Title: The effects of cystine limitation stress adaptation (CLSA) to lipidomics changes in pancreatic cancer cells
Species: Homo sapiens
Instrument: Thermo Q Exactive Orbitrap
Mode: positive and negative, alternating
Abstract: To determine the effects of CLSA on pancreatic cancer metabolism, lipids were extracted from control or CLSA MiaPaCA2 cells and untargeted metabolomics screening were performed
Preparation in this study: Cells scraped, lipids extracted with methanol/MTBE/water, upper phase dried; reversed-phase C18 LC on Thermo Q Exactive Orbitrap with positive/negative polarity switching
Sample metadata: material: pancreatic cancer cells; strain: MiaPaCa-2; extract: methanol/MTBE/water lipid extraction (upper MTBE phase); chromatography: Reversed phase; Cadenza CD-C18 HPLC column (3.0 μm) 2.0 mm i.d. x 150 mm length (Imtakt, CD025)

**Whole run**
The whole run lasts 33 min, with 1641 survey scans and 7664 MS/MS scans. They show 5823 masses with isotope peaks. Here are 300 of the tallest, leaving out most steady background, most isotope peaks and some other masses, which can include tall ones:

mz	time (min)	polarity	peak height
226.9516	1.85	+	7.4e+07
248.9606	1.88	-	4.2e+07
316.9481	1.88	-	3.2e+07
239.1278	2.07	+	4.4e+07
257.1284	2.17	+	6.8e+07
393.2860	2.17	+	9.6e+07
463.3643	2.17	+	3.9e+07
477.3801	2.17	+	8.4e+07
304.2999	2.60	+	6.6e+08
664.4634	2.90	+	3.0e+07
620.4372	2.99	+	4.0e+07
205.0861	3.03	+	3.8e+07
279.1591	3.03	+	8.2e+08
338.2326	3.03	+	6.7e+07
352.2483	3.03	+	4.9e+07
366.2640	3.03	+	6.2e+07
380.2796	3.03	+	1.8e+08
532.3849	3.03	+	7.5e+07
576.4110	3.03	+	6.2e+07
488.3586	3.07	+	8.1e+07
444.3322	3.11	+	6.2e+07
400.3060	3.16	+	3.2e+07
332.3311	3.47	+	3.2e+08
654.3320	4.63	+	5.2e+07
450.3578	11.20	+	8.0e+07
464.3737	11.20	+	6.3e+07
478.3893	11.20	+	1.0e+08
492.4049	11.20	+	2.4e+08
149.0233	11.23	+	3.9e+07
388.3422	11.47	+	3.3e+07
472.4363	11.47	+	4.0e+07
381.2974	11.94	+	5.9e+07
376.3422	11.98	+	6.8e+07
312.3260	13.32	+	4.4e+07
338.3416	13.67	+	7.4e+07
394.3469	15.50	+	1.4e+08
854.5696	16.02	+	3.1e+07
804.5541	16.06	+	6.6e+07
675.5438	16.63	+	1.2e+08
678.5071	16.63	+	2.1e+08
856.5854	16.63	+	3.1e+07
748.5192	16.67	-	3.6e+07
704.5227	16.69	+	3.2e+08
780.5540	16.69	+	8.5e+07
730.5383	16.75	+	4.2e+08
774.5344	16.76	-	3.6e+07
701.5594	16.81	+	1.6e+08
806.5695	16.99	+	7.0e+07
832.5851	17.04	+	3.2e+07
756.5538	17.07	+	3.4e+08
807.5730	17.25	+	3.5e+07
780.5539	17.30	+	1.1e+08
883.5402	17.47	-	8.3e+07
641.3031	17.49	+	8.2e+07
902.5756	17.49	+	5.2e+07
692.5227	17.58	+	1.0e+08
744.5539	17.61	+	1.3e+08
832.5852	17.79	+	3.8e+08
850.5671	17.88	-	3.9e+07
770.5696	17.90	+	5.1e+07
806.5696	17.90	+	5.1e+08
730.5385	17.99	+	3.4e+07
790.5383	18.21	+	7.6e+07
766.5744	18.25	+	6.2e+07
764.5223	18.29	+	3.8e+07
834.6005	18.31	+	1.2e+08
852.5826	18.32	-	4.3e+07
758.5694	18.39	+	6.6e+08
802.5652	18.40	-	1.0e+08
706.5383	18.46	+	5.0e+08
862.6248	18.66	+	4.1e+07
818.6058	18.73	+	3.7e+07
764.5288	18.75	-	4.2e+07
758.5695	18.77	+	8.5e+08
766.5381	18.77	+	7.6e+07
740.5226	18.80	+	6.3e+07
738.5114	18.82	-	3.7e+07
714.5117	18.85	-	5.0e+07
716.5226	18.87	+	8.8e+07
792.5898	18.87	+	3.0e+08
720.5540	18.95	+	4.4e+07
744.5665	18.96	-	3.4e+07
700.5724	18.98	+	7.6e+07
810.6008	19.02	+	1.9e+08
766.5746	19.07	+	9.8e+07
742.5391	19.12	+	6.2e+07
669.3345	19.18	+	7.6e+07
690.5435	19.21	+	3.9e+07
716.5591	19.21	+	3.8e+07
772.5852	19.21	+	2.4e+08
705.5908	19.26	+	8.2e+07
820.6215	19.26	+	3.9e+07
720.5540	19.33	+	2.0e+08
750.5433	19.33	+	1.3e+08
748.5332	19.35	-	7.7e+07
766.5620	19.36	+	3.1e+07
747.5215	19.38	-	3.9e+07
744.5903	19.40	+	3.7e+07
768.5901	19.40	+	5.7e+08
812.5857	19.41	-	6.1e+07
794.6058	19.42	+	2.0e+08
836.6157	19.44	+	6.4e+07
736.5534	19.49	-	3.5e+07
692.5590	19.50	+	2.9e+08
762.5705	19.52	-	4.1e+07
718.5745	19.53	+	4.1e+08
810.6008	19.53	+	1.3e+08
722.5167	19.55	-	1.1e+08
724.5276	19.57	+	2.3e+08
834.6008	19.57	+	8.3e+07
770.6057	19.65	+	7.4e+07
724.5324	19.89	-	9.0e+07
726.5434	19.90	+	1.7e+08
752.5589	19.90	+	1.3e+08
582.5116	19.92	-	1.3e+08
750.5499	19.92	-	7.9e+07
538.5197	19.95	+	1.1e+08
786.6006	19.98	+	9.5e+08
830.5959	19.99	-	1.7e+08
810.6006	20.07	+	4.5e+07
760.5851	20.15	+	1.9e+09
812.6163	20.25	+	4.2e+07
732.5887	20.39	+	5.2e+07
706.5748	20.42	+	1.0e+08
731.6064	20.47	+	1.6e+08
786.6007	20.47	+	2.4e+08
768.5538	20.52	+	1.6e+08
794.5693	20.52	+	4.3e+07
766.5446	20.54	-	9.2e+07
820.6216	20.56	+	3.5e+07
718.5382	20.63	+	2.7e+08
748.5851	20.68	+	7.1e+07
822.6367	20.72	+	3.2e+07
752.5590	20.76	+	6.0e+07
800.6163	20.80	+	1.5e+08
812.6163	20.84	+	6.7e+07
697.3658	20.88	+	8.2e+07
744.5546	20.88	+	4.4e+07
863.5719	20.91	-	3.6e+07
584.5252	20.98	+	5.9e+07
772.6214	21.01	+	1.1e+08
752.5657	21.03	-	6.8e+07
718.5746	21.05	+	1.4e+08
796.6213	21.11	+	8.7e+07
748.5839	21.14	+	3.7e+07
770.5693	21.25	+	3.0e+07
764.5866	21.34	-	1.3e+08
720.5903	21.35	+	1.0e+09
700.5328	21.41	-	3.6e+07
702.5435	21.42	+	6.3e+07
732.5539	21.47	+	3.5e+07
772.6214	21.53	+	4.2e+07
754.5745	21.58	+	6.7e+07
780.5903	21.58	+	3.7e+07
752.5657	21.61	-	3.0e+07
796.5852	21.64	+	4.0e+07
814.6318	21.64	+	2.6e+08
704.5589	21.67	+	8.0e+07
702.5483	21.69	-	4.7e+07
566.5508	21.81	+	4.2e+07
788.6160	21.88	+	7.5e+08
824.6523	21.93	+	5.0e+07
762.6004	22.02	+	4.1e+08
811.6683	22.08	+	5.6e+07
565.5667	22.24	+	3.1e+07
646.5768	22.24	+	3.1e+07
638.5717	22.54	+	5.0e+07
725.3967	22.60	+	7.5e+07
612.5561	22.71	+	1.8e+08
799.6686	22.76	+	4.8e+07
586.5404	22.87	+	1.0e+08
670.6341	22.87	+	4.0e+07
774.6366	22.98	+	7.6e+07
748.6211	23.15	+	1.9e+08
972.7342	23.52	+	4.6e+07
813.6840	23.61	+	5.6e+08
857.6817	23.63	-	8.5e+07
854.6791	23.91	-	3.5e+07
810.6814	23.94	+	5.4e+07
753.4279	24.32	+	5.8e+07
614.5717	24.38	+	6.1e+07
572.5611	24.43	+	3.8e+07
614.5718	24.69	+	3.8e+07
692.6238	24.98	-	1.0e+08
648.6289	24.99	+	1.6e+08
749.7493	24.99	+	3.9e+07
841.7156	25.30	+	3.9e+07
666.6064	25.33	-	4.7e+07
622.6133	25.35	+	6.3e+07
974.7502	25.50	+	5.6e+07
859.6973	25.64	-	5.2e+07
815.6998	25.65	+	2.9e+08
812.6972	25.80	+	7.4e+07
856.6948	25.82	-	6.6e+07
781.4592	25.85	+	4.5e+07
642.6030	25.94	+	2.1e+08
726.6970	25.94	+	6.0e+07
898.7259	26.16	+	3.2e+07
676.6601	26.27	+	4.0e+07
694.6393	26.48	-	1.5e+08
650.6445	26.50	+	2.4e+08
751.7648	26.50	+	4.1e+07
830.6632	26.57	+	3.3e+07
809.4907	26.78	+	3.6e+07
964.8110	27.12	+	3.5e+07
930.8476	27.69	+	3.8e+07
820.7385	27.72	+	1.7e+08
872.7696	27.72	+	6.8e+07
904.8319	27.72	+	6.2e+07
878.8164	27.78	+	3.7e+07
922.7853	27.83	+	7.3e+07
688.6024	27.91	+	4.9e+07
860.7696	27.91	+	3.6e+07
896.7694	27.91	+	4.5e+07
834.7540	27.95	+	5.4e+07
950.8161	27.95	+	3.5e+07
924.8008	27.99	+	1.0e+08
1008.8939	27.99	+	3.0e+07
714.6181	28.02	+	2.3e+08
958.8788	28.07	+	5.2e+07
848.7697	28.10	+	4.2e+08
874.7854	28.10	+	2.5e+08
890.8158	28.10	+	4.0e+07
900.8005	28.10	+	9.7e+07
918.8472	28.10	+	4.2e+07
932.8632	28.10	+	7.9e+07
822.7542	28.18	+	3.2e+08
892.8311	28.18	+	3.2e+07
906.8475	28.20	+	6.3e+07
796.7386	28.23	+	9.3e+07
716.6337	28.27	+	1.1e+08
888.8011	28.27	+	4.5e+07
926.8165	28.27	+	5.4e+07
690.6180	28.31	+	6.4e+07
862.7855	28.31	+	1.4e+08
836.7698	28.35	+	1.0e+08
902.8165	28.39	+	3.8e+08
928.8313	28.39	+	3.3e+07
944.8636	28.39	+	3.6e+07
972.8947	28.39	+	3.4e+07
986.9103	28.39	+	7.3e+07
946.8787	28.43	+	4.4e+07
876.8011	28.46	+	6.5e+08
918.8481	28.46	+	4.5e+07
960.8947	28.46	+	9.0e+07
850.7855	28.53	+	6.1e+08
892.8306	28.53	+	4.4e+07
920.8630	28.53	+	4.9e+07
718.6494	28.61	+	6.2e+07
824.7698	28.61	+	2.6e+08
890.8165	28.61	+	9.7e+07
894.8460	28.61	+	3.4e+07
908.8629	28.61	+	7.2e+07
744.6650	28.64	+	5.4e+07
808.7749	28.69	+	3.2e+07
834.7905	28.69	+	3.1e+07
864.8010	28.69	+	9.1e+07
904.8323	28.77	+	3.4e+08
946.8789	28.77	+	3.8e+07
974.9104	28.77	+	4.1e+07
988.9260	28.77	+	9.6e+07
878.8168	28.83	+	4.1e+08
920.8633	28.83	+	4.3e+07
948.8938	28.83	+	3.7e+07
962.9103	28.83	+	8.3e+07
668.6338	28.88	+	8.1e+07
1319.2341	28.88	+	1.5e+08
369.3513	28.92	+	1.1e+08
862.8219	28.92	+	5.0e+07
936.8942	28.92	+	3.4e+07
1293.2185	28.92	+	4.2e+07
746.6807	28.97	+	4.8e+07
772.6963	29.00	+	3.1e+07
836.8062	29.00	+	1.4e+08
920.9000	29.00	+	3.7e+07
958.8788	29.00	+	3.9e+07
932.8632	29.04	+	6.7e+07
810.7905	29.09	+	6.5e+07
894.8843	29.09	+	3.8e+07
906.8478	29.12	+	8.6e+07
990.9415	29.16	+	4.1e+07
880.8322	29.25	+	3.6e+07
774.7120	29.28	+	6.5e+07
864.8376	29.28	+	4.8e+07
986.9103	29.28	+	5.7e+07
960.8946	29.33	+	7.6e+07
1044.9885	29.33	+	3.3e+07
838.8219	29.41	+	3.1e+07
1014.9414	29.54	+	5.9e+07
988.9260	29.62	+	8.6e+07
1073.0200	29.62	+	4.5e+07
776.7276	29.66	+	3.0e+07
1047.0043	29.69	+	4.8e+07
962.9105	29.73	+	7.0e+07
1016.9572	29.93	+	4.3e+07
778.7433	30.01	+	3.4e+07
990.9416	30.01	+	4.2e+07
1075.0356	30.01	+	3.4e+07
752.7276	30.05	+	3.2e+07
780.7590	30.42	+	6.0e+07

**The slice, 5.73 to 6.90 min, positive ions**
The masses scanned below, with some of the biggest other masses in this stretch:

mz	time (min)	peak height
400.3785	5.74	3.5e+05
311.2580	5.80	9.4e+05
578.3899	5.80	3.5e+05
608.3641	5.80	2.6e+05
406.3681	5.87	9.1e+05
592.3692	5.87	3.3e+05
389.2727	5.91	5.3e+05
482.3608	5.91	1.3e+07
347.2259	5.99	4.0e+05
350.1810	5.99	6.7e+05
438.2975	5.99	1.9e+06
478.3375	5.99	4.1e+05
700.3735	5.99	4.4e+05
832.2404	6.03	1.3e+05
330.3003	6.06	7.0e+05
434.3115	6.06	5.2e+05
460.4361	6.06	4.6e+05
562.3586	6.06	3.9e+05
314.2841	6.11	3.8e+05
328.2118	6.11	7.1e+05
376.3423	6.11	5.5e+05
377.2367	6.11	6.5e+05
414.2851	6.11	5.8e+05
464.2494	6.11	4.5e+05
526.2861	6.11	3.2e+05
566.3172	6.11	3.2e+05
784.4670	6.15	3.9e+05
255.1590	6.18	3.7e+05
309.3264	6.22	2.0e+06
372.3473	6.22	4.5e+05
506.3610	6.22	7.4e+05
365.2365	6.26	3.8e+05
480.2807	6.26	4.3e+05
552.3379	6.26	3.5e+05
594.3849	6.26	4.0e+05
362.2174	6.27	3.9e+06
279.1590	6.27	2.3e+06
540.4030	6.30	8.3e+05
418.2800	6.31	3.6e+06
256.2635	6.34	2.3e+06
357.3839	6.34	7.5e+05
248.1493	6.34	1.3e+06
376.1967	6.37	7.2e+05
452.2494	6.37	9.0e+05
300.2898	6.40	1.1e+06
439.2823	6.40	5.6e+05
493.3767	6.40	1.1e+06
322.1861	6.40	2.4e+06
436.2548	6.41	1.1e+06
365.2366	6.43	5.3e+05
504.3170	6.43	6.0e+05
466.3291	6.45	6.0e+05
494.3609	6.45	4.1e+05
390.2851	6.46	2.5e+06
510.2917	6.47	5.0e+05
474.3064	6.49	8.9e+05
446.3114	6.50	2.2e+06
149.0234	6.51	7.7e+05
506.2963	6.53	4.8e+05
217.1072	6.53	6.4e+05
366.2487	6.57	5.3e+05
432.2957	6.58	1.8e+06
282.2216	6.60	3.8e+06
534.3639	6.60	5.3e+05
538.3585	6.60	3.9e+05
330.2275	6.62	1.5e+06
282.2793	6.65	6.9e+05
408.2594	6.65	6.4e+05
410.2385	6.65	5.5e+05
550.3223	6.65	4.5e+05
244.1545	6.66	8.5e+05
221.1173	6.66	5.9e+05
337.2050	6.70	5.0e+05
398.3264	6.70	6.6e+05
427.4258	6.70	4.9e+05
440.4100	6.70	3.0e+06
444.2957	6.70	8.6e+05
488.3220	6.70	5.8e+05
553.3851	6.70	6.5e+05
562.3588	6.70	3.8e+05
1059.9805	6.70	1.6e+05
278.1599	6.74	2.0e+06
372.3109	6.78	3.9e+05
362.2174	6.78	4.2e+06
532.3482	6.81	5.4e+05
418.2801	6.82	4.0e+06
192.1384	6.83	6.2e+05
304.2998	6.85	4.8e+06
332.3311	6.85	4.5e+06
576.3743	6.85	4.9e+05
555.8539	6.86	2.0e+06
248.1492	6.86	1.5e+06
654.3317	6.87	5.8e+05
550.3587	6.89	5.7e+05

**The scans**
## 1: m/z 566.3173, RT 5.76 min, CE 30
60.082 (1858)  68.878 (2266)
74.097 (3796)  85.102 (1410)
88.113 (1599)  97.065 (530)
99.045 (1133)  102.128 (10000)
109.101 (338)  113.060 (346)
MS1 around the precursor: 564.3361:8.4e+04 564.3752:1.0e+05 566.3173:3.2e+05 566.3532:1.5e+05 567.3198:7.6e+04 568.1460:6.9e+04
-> Formula candidates: C26H48NO12+ 0.87. Assuming C26H48NO12+: peaks explained: 99.045 C5H7O2+, 97.065 C6H9O+, 85.102 C6H13+. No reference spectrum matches.

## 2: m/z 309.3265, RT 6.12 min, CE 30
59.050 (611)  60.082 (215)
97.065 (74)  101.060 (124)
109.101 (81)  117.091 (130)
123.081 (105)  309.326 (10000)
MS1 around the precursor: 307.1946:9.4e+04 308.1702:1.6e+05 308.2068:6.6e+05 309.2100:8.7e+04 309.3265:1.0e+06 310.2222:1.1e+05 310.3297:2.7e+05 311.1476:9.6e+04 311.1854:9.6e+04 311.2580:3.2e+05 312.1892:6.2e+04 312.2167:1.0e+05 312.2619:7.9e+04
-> By mass alone: 109.101 C8H13+, 101.060 C5H9O2+, 97.065 C6H9O+, 60.082 C3H10N+. No confident formula. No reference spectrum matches.

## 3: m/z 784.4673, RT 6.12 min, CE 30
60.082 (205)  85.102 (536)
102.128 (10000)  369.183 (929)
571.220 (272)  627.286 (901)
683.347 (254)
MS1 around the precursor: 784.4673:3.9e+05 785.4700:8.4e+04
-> By mass alone: 102.128 C6H16N+, 85.102 C6H13+. No confident formula. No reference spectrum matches.

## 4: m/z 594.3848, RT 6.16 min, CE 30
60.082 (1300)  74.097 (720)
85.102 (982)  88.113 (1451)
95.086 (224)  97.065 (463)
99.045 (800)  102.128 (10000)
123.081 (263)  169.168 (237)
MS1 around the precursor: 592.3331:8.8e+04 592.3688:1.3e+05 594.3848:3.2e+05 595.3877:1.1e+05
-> Formula candidates: C29H56NO11+ 0.81. Assuming C29H56NO11+: fragment formulas: 99.045 C5H7O2+, 97.065 C6H9O+, 85.102 C6H13+. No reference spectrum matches.

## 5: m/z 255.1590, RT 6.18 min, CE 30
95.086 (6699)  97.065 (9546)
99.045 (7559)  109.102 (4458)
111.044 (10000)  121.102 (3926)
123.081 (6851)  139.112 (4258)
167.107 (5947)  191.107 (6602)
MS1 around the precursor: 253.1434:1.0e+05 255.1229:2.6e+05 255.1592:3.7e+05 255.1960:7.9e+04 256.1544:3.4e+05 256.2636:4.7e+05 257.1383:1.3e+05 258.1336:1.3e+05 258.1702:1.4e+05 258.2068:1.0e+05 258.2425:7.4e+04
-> Ion C14H23O4+, likely [M+H]+ of C14H22O4; structure open. Estimated probability 0.78.
Peak formulas, by exact mass:
  m/z 191.107 C12H15O2+
  m/z 167.107 C10H15O2+ (loss of C4H8O2)
  m/z 139.112 C9H15O+
  m/z 123.081 C8H11O+
  m/z 121.102 C9H13+
  m/z 111.044 C6H7O2+
  m/z 109.102 C8H13+
  m/z 99.045 C5H7O2+
  m/z 97.065 C6H9O+
  m/z 95.086 C7H11+

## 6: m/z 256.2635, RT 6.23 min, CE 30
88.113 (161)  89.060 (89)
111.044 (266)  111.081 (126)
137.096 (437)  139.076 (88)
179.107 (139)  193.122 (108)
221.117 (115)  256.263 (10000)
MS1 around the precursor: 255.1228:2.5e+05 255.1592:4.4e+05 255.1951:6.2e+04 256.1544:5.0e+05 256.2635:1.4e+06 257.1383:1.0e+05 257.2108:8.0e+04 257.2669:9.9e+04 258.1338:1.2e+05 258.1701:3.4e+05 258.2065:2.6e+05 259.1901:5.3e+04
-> By mass alone: 88.113 C5H14N+. No confident formula. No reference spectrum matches.

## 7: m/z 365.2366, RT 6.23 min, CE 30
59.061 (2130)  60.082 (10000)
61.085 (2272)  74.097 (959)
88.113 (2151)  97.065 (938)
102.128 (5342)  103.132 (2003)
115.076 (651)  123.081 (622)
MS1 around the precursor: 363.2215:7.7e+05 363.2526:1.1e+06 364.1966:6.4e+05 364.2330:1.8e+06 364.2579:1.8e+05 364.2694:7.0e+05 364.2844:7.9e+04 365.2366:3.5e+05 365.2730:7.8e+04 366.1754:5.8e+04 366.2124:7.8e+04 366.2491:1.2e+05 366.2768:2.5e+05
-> By mass alone: 123.081 C8H11O+, 115.076 C6H11O2+, 102.128 C6H16N+, 97.065 C6H9O+, 88.113 C5H14N+, 74.097 C4H12N+. No confident formula. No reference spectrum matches.

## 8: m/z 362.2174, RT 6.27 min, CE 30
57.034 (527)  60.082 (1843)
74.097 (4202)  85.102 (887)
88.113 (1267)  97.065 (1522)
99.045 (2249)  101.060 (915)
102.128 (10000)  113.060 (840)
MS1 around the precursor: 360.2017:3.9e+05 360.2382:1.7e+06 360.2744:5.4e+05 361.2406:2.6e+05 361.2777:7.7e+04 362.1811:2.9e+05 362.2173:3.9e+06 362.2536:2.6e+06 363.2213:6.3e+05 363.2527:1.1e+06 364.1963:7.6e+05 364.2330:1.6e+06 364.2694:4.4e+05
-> Tentative composition C17H32NO7+. Estimated probability 0.88.
Peak formulas, by exact mass:
  m/z 113.060 C6H9O2+
  m/z 101.060 C5H9O2+
  m/z 99.045 C5H7O2+
  m/z 97.065 C6H9O+
  m/z 85.102 C6H13+
  m/z 57.034 C3H5O+

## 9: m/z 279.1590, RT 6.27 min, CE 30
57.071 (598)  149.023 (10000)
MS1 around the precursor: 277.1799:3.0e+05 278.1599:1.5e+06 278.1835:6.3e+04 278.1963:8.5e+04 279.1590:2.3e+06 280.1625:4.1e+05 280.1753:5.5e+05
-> Ion C16H23O4+, likely [M+H]+ of C16H22O4; structure open. Estimated probability 0.99. Likely class: Benzene and substituted derivatives.
Peak formulas, by exact mass:
  m/z 149.023 C8H5O3+
  m/z 57.071 C4H9+

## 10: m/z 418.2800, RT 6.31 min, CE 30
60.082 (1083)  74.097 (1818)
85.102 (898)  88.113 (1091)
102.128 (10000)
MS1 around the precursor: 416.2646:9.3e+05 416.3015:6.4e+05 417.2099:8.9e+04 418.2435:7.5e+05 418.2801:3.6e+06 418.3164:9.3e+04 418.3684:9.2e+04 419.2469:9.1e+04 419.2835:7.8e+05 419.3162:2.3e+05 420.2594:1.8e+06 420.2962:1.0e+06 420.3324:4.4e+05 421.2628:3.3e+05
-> Tentative composition C21H40NO7+. This spectrum alone may not be enough to confirm it. Estimated probability 0.56.
Peak formulas, by exact mass:
  m/z 85.102 C6H13+

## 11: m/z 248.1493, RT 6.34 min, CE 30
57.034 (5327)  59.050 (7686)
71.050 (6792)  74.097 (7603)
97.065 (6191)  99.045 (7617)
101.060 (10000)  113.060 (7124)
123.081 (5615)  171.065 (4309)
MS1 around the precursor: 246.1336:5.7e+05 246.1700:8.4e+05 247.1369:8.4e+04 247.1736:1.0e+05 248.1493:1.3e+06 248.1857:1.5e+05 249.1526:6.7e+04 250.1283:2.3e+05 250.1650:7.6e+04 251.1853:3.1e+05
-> Tentative composition C11H22NO5+. Estimated probability 0.87.
Peak formulas, by exact mass:
  m/z 171.065 C8H11O4+
  m/z 123.081 C8H11O+
  m/z 113.060 C6H9O2+
  m/z 101.060 C5H9O2+
  m/z 99.045 C5H7O2+
  m/z 97.065 C6H9O+
  m/z 71.050 C4H7O+
  m/z 59.050 C3H7O+
  m/z 57.034 C3H5O+

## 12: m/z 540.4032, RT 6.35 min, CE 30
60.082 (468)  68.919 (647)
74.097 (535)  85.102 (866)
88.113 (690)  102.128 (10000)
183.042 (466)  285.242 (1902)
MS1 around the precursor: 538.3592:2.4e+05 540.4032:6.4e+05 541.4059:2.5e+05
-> Formula candidates: C27H59NO7P+ 0.59; C34H54NO4+ 0.32. Top candidate: [M+H]+ of C27H58NO7P. Assuming C27H59NO7P+: peaks explained: 285.242 C17H33O3+, 183.042 C5H12O5P+, 102.128 C6H16N+, 88.113 C5H14N+, 85.102 C6H13+, 74.097 C4H12N+, 60.082 C3H10N+. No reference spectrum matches.

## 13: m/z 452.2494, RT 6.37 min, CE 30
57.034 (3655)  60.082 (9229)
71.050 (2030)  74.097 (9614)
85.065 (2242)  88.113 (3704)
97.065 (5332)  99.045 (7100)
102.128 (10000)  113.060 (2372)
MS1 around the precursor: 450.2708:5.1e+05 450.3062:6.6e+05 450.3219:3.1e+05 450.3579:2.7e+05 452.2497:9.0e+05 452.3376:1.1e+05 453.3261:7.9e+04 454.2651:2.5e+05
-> By mass alone: 113.060 C6H9O2+, 102.128 C6H16N+, 99.045 C5H7O2+, 97.065 C6H9O+, 88.113 C5H14N+, 85.065 C5H9O+, 74.097 C4H12N+, 71.050 C4H7O+. No confident formula. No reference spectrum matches.

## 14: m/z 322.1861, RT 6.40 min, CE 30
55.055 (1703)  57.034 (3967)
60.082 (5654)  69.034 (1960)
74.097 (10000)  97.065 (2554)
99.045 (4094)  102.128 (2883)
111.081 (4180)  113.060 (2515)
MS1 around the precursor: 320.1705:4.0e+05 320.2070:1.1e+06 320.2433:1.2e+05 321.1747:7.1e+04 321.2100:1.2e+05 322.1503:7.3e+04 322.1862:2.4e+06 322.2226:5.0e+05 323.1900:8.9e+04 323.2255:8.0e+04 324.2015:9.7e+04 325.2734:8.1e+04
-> Tentative composition C14H28NO7+. Estimated probability 0.76.
Peak formulas, by exact mass:
  m/z 113.060 C6H9O2+
  m/z 111.081 C7H11O+
  m/z 99.045 C5H7O2+
  m/z 97.065 C6H9O+
  m/z 69.034 C4H5O+
  m/z 57.034 C3H5O+
  m/z 55.055 C4H7+

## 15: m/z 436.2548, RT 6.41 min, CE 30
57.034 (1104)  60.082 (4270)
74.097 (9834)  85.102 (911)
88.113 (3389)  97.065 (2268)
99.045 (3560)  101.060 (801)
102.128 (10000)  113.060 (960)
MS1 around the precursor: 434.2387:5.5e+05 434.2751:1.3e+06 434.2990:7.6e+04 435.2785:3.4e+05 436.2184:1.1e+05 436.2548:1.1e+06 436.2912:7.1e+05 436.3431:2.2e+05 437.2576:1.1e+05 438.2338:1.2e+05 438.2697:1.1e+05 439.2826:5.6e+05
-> Tentative composition C20H38NO9+. This spectrum alone may not be enough to confirm it. Estimated probability 0.66.
Peak formulas, by exact mass:
  m/z 113.060 C6H9O2+
  m/z 101.060 C5H9O2+
  m/z 99.045 C5H7O2+
  m/z 97.065 C6H9O+
  m/z 85.102 C6H13+
  m/z 57.034 C3H5O+

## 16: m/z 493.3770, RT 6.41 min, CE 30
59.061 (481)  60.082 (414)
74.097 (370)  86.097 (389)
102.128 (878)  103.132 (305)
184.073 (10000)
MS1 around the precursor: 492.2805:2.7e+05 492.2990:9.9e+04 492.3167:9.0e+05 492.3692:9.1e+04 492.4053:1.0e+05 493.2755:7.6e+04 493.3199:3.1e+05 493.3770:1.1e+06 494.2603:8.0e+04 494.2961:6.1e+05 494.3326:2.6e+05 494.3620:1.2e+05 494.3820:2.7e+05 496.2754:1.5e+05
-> Tentative composition C25H54N2O5P+. Estimated probability 0.74.
Peak formulas, by exact mass:
  m/z 184.073 C5H15NO4P+
  m/z 102.128 C6H16N+
  m/z 60.082 C3H10N+
  m/z 59.061 C2H7N2+
Possible structures for C25H53N2O5P [M+H]+ (probability):
  CCCCCCCCCCCCCCCCCC(=O)NCCOP(=O)([O-])OCC[N+](C)(C)C 0.26
  CCCCCCCCCCCCCC(=O)NC(CCCC)COP(=O)([O-])OCC[N+](C)(C)C 0.10
  other 0.64

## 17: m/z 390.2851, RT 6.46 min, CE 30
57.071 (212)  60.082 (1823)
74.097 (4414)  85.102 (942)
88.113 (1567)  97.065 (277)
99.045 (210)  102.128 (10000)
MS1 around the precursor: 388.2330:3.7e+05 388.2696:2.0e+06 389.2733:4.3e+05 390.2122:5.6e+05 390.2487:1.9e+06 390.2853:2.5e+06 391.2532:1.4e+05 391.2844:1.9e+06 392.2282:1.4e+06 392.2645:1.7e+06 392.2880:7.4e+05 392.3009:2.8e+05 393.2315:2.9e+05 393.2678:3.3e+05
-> By mass alone: 102.128 C6H16N+, 88.113 C5H14N+, 85.102 C6H13+, 74.097 C4H12N+, 60.082 C3H10N+. Formula candidates: C20H40NO6+ 0.89. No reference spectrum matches. The spectrum may be mixed.

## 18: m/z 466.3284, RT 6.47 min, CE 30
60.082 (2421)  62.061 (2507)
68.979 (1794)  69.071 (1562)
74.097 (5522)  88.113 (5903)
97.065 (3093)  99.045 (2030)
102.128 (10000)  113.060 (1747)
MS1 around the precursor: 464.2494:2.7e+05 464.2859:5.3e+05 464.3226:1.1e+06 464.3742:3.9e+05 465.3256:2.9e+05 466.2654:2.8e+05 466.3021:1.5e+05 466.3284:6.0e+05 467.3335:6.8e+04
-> Tentative composition C23H49NO6P+. This spectrum alone may not be enough to confirm it. Estimated probability 0.61.
Peak formulas, by exact mass:
  m/z 113.060 C6H9O2+
  m/z 102.128 C6H16N+
  m/z 99.045 C5H7O2+
  m/z 97.065 C6H9O+
  m/z 88.113 C5H14N+
  m/z 74.097 C4H12N+
  m/z 69.071 C5H9+
  m/z 62.061 C2H8NO+
  m/z 60.082 C3H10N+

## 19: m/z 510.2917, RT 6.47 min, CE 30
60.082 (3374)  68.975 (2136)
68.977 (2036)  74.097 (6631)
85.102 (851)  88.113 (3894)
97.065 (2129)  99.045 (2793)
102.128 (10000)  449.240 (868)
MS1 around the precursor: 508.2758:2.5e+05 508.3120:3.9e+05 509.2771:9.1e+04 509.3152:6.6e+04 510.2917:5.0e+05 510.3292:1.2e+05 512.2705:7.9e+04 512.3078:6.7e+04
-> Formula candidates: C23H44NO11+ 0.73. Assuming C23H44NO11+: assigned product ions: 449.240 C21H37O10+, 99.045 C5H7O2+, 97.065 C6H9O+, 85.102 C6H13+. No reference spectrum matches.

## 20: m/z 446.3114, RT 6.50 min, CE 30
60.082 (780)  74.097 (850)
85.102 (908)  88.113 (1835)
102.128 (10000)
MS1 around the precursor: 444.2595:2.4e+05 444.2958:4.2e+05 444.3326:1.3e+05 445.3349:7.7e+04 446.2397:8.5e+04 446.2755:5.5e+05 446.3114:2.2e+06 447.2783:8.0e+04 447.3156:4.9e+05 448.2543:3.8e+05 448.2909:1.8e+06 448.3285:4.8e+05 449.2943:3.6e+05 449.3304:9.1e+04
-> Formula candidates: C23H44NO7+ 0.90. Assuming C23H44NO7+: assigned product ions: 102.128 C6H16N+, 88.113 C5H14N+, 85.102 C6H13+, 74.097 C4H12N+, 60.082 C3H10N+. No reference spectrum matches.

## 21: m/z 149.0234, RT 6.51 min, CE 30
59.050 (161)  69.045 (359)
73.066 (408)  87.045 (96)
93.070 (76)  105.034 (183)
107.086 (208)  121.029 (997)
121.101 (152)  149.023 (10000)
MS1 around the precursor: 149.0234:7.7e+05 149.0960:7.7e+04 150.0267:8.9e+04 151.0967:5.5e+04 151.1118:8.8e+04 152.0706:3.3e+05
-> Composition C8H5O3+; not identified further.

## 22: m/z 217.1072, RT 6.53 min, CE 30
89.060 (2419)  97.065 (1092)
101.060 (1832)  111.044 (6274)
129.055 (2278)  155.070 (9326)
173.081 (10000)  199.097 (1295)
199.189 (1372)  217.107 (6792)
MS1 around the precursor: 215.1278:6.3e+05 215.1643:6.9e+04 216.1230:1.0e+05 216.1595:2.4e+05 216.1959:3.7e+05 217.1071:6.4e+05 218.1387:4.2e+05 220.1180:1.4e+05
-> Ion C10H17O5+, likely [M+H]+ of C10H16O5; structure open. Estimated probability 0.77.
Peak formulas, by exact mass:
  m/z 217.107 precursor
  m/z 199.097 C10H15O4+ (loss of H2O)
  m/z 173.081 C8H13O4+ (loss of C2H4O)
  m/z 155.070 C8H11O3+ (loss of C2H6O2)
  m/z 129.055 C6H9O3+ (loss of C4H8O2)
  m/z 111.044 C6H7O2+
  m/z 101.060 C5H9O2+
  m/z 97.065 C6H9O+
  m/z 89.060 C4H9O2+
Possible structures (probability):
  Lactone G (AA-DEG), O=C1CCCCC(=O)OCCOCCO1 as [M+H]+ 0.29
  bis(2-hydroxyethyl) hexanedioate, O=C(CCCCC(=O)OCCO)OCCO as [M+H-H2O]+ 0.05
  other 0.66

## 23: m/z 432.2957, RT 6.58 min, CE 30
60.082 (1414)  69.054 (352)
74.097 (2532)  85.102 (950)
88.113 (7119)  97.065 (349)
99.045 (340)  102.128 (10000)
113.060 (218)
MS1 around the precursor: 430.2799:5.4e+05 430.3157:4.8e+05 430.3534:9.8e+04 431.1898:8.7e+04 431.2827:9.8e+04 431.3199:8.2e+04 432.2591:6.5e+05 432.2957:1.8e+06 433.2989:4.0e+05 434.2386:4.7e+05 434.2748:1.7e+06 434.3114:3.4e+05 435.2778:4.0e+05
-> Tentative composition C22H42NO7+. Estimated probability 0.50.
Peak formulas, by exact mass:
  m/z 85.102 C6H13+

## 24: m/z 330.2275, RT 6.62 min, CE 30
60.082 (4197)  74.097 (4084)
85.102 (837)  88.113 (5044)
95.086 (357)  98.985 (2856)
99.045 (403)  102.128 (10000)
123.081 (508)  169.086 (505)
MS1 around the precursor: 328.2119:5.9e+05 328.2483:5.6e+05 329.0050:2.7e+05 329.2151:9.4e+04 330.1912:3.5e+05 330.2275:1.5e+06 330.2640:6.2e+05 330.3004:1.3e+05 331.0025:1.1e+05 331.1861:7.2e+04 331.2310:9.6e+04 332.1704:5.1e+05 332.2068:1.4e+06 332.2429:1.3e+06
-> Tentative composition C17H32NO5+. Another ion of the same compound would help confirm this. Estimated probability 0.84.
Peak formulas, by exact mass:
  m/z 169.086 C9H13O3+
  m/z 123.081 C8H11O+
  m/z 102.128 C6H16N+
  m/z 99.045 C5H7O2+
  m/z 88.113 C5H14N+
  m/z 85.102 C6H13+
  m/z 74.097 C4H12N+
  m/z 60.082 C3H10N+

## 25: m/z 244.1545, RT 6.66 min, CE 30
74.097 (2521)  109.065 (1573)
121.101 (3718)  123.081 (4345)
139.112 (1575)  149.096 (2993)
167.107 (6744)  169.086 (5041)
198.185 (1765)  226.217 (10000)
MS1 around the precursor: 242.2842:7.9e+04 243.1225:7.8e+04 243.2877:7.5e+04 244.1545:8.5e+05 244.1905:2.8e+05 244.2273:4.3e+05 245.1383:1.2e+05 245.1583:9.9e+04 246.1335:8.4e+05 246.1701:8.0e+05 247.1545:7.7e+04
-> Composition C12H22NO4+; not identified further. Estimated probability 1.00.
Peak formulas, by exact mass:
  m/z 169.086 C9H13O3+ (loss of C3H9NO)
  m/z 167.107 C10H15O2+ (loss of C2H7NO2)
  m/z 149.096 C10H13O+
  m/z 139.112 C9H15O+
  m/z 123.081 C8H11O+
  m/z 121.101 C9H13+
  m/z 109.065 C7H9O+

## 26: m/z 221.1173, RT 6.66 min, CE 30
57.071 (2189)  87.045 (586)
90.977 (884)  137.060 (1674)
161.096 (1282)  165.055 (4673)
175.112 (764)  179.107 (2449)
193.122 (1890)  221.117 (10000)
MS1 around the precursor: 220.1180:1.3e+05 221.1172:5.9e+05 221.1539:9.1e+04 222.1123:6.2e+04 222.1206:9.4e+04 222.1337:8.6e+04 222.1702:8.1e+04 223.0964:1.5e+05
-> Ion C13H17O3+, likely [M+H]+ of C13H16O3; structure open. Estimated probability 0.80.
Peak formulas, by exact mass:
  m/z 221.117 precursor
  m/z 193.122 C12H17O2+ (loss of CO)
  m/z 179.107 C11H15O2+ (loss of C2H2O)
  m/z 175.112 C12H15O+ (loss of CH2O2)
  m/z 165.055 C9H9O3+ (loss of C4H8)
  m/z 161.096 C11H13O+ (loss of C2H4O2)
  m/z 137.060 C8H9O2+ (loss of C5H8O)
  m/z 87.045 C4H7O2+
  m/z 57.071 C4H9+

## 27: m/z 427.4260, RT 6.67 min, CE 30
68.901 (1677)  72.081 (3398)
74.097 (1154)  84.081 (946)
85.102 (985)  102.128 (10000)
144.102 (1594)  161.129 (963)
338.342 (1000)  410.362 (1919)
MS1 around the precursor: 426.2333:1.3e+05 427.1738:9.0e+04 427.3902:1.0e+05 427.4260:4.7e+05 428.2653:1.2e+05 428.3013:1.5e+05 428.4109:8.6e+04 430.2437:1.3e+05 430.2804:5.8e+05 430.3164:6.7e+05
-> By mass alone: 161.129 C7H17N2O2+, 144.102 C7H14NO2+, 102.128 C6H16N+, 85.102 C6H13+, 84.081 C5H10N+, 74.097 C4H12N+, 72.081 C4H10N+. Formula candidates: C26H55N2O2+ 0.49. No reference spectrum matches.

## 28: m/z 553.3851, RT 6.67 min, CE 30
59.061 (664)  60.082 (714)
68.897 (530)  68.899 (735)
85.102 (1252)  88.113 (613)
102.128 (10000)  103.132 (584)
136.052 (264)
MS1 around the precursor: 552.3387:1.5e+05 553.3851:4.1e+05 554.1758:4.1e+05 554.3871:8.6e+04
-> Formula candidates: C30H53N2O7+ 0.75. Assuming C30H53N2O7+: fragment formulas: 102.128 C6H16N+, 88.113 C5H14N+, 85.102 C6H13+, 60.082 C3H10N+, 59.061 C2H7N2+. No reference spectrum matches.

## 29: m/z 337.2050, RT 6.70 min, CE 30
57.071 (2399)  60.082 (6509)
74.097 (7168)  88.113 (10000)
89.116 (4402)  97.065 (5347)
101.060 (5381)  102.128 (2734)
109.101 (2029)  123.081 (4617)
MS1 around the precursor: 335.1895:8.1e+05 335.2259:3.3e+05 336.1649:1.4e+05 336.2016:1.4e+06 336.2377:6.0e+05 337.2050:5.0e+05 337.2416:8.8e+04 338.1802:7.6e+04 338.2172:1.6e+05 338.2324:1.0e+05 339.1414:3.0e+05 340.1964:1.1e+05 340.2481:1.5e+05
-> By mass alone: 123.081 C8H11O+, 109.101 C8H13+, 102.128 C6H16N+, 101.060 C5H9O2+, 97.065 C6H9O+, 88.113 C5H14N+, 74.097 C4H12N+, 60.082 C3H10N+. No confident formula. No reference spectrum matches.

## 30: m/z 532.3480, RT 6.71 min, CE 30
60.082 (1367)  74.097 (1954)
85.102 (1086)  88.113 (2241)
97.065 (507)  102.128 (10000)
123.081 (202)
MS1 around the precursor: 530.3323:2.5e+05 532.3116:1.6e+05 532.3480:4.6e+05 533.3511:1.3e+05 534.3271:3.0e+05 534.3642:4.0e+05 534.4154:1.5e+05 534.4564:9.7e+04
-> Formula candidates: C27H50NO9+ 0.89. Assuming C27H50NO9+: peaks explained: 97.065 C6H9O+, 85.102 C6H13+. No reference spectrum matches.

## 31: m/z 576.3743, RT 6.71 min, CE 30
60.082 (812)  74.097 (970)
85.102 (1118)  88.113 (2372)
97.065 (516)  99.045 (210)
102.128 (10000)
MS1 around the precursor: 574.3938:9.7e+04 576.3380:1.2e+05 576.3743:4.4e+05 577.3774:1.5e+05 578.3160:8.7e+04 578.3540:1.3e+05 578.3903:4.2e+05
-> Formula candidates: C29H54NO10+ 0.86. Assuming C29H54NO10+: peaks explained: 97.065 C6H9O+, 85.102 C6H13+. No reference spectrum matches.

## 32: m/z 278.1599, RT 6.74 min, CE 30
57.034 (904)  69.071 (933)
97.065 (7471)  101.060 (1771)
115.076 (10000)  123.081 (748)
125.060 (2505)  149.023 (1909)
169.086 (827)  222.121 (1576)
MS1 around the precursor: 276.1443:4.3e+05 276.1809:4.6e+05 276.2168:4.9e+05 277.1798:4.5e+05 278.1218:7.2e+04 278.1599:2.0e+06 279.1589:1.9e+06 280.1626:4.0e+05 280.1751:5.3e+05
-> Ion C12H24NO6+, likely [M+NH4]+ of C12H20O6; structure open. Estimated probability 0.80.
Peak formulas, by exact mass:
  m/z 169.086 C9H13O3+
  m/z 149.023 C8H5O3+
  m/z 125.060 C7H9O2+
  m/z 123.081 C8H11O+
  m/z 115.076 C6H11O2+
  m/z 101.060 C5H9O2+
  m/z 97.065 C6H9O+
  m/z 69.071 C5H9+
  m/z 57.034 C3H5O+

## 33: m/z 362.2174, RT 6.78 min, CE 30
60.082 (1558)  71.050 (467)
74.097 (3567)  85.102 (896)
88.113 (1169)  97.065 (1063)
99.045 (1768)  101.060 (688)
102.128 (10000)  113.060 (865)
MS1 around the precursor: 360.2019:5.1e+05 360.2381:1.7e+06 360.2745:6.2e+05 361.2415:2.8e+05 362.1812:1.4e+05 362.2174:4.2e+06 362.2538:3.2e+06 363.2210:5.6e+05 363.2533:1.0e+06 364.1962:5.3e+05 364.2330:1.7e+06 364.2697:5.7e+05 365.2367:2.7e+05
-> Tentative composition C17H32NO7+. Estimated probability 0.88.
Peak formulas, by exact mass:
  m/z 113.060 C6H9O2+
  m/z 101.060 C5H9O2+
  m/z 99.045 C5H7O2+
  m/z 97.065 C6H9O+
  m/z 85.102 C6H13+
  m/z 71.050 C4H7O+

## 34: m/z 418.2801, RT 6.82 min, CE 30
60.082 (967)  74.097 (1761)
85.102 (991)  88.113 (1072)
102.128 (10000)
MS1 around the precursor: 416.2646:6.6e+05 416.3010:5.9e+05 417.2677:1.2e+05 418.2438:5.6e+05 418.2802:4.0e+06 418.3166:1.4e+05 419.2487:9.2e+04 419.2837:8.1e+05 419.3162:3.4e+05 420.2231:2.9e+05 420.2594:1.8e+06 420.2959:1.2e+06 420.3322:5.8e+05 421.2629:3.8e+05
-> Tentative composition C21H40NO7+. This spectrum alone may not be enough to confirm it. Estimated probability 0.54.
Peak formulas, by exact mass:
  m/z 85.102 C6H13+

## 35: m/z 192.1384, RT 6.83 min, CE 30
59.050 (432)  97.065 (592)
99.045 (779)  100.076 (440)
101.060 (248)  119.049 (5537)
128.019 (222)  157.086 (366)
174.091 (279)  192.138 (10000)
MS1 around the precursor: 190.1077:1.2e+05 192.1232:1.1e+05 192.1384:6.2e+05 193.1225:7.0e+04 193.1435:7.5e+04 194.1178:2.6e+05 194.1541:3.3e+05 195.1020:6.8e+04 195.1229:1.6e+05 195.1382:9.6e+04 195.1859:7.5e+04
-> Tentative composition C12H18NO+. This spectrum alone may not be enough to confirm it. Estimated probability 0.84.
Peak formulas, by exact mass:
  m/z 192.138 precursor
  m/z 119.049 C8H7O+ (loss of C4H11N)
  m/z 100.076 C5H10NO+ (loss of C7H8)
  m/z 97.065 C6H9O+ (loss of C6H9N)
  m/z 59.050 C3H7O+

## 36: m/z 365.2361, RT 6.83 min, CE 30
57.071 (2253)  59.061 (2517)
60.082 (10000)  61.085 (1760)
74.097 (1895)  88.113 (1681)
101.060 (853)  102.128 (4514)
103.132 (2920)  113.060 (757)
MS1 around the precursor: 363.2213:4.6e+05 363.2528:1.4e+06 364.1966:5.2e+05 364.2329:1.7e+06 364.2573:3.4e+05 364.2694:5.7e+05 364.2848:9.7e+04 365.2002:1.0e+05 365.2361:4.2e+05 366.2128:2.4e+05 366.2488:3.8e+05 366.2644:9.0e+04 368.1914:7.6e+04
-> Tentative composition C17H34NO7+. What was isolated is the M+1 isotope of that ion. Estimated probability 0.88.

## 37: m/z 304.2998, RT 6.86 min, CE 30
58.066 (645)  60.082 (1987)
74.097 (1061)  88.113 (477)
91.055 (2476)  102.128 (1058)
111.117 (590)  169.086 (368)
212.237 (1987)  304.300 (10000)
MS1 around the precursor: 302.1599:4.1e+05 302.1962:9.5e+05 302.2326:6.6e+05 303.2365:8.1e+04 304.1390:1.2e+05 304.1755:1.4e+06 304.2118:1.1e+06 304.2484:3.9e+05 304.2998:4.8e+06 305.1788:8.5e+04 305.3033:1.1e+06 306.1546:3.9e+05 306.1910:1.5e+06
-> Likely Benzododecinium, CCCCCCCCCCCC[N+](C)(C)Cc1ccccc1 or a close isomer (C21H38N, [M]+). Estimated probability 0.82.
Peak formulas, by exact mass:
  m/z 304.300 precursor
  m/z 212.237 C14H30N+ (loss of C7H8)
  m/z 111.117 C8H15+
  m/z 102.128 C6H16N+
  m/z 91.055 C7H7+
  m/z 88.113 C5H14N+
  m/z 74.097 C4H12N+
  m/z 60.082 C3H10N+
  m/z 58.066 C3H8N+
Possible structures for C21H38N [M]+ (probability):
  Benzododecinium, CCCCCCCCCCCC[N+](C)(C)Cc1ccccc1 0.35
  other 0.65

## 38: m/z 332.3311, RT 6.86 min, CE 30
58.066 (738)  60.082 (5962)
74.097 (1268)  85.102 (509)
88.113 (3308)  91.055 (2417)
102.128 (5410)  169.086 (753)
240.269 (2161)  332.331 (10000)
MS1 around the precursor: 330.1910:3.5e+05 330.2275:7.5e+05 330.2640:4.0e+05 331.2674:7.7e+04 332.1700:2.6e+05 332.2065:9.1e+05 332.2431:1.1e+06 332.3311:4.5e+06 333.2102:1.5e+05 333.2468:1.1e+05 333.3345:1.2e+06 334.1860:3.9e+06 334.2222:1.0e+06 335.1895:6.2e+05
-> Likely Benzyl-dimethyl-tetradecylammonium, CCCCCCCCCCCCCC[N+](C)(C)Cc1ccccc1 or a close isomer (C23H42N, [M]+). Estimated probability 0.76. Likely class: Benzene and substituted derivatives.
Peak formulas, by exact mass:
  m/z 332.331 precursor
  m/z 240.269 C16H34N+ (loss of C7H8)
  m/z 102.128 C6H16N+
  m/z 91.055 C7H7+
  m/z 88.113 C5H14N+
  m/z 85.102 C6H13+
  m/z 74.097 C4H12N+
  m/z 60.082 C3H10N+
  m/z 58.066 C3H8N+
Possible structures for C23H42N [M]+ (probability):
  Benzyl-dimethyl-tetradecylammonium, CCCCCCCCCCCCCC[N+](C)(C)Cc1ccccc1 0.27
  other 0.73

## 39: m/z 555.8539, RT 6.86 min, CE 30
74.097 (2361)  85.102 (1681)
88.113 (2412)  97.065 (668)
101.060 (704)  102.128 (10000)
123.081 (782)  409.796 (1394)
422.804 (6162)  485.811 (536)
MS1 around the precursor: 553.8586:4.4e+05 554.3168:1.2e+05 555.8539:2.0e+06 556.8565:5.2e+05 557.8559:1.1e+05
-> Mass differences fit C6H10O4 to 409.796. By mass alone: 123.081 C8H11O+, 102.128 C6H16N+, 101.060 C5H9O2+, 97.065 C6H9O+, 88.113 C5H14N+, 85.102 C6H13+, 74.097 C4H12N+. No confident formula. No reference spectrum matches.

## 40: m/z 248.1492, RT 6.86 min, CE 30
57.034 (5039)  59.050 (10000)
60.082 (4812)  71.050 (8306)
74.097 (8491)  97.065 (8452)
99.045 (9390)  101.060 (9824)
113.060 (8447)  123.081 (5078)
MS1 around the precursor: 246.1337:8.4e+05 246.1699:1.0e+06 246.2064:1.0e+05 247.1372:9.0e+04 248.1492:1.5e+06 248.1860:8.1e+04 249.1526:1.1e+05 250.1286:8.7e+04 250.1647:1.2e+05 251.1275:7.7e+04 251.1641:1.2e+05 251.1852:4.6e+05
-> Tentative composition C11H22NO5+. Estimated probability 0.87.
Peak formulas, by exact mass:
  m/z 123.081 C8H11O+
  m/z 113.060 C6H9O2+
  m/z 101.060 C5H9O2+
  m/z 99.045 C5H7O2+
  m/z 97.065 C6H9O+
  m/z 71.050 C4H7O+
  m/z 59.050 C3H7O+
  m/z 57.034 C3H5O+

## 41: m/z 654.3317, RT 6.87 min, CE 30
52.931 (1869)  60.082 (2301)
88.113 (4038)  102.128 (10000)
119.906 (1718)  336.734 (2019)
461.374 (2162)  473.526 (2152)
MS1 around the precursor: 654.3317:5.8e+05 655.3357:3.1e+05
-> By mass alone: 102.128 C6H16N+, 88.113 C5H14N+, 60.082 C3H10N+. No confident formula. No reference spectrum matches.

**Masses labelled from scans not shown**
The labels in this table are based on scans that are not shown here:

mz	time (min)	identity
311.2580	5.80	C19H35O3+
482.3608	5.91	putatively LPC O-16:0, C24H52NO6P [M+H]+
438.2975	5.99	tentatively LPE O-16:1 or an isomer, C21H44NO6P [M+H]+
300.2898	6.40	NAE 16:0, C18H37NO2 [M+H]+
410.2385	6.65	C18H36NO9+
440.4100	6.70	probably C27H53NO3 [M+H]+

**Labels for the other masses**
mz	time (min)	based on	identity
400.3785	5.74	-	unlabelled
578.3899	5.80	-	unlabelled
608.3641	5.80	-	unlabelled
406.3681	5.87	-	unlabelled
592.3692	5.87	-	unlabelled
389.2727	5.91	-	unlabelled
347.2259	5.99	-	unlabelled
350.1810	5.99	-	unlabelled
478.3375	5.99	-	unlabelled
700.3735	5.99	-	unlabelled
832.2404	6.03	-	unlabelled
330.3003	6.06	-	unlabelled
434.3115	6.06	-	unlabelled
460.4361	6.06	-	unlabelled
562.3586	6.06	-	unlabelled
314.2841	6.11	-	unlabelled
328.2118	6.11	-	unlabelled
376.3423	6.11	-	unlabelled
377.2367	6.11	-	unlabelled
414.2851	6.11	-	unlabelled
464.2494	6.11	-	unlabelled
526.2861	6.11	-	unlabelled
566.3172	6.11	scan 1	unlabelled
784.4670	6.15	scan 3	unlabelled
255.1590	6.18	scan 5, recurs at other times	probably C14H22O4 [M+H]+ (perhaps background, or a peak's tail)
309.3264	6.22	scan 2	unlabelled
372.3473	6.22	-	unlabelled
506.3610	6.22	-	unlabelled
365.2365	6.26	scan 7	unlabelled
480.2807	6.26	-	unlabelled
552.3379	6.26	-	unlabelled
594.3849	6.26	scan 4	unlabelled
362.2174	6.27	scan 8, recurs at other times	tentatively C17H32NO7+ (perhaps background, or a peak's tail)
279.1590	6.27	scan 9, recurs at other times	probably C16H22O4 [M+H]+ (perhaps background, or a peak's tail)
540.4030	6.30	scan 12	unlabelled
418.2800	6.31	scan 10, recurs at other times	tentatively C21H40NO7+ (perhaps background, or a peak's tail)
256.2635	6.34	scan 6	unlabelled
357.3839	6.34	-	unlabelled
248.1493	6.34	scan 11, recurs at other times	tentatively C11H22NO5+ (perhaps background, or a peak's tail)
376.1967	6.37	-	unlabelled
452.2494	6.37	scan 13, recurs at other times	unlabelled (perhaps background, or a peak's tail)
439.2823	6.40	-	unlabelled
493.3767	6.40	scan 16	tentatively C25H54N2O5P+
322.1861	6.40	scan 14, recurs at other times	tentatively C14H28NO7+ (perhaps background, or a peak's tail)
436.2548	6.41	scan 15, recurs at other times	tentatively C20H38NO9+ (perhaps background, or a peak's tail)
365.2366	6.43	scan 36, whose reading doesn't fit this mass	unlabelled
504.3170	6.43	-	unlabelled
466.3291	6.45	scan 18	tentatively C23H49NO6P+
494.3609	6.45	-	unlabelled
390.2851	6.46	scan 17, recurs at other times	unlabelled (perhaps background, or a peak's tail)
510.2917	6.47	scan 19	unlabelled
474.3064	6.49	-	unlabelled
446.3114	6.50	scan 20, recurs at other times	unlabelled (perhaps background, or a peak's tail)
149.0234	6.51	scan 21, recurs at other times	probably C8H5O3+ (perhaps background, or a peak's tail)
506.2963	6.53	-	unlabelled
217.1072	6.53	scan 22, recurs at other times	probably C10H16O5 [M+H]+ (perhaps background, or a peak's tail)
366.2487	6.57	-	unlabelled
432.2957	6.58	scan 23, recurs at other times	tentatively C22H42NO7+ (perhaps background, or a peak's tail)
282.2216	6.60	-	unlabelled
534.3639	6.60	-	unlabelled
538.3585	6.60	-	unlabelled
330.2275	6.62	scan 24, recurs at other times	tentatively C17H32NO5+ (perhaps background, or a peak's tail)
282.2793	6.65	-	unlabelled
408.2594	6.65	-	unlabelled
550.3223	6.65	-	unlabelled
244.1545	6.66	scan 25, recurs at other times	C12H22NO4+ (perhaps background, or a peak's tail)
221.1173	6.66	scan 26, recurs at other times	probably C13H16O3 [M+H]+ (perhaps background, or a peak's tail)
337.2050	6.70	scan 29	unlabelled
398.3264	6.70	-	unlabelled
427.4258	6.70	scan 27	unlabelled
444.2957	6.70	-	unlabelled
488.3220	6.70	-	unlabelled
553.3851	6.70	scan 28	unlabelled
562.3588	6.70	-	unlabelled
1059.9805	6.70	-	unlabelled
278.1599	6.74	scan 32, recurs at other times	probably C12H20O6 [M+NH4]+ (perhaps background, or a peak's tail)
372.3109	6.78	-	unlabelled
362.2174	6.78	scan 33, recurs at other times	tentatively C17H32NO7+ (perhaps background, or a peak's tail)
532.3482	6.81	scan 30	unlabelled
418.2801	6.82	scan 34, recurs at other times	tentatively C21H40NO7+ (perhaps background, or a peak's tail)
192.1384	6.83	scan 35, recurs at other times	tentatively C12H18NO+ (perhaps background, or a peak's tail)
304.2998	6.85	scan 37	likely Benzododecinium or an isomer, C21H38N [M]+, usually a lab contaminant
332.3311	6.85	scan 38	likely Benzyl-dimethyl-tetradecylammonium or an isomer, C23H42N [M]+, usually a lab contaminant
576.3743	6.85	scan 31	unlabelled
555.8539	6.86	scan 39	unlabelled
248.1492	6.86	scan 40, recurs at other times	tentatively C11H22NO5+ (perhaps background, or a peak's tail)
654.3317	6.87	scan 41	unlabelled
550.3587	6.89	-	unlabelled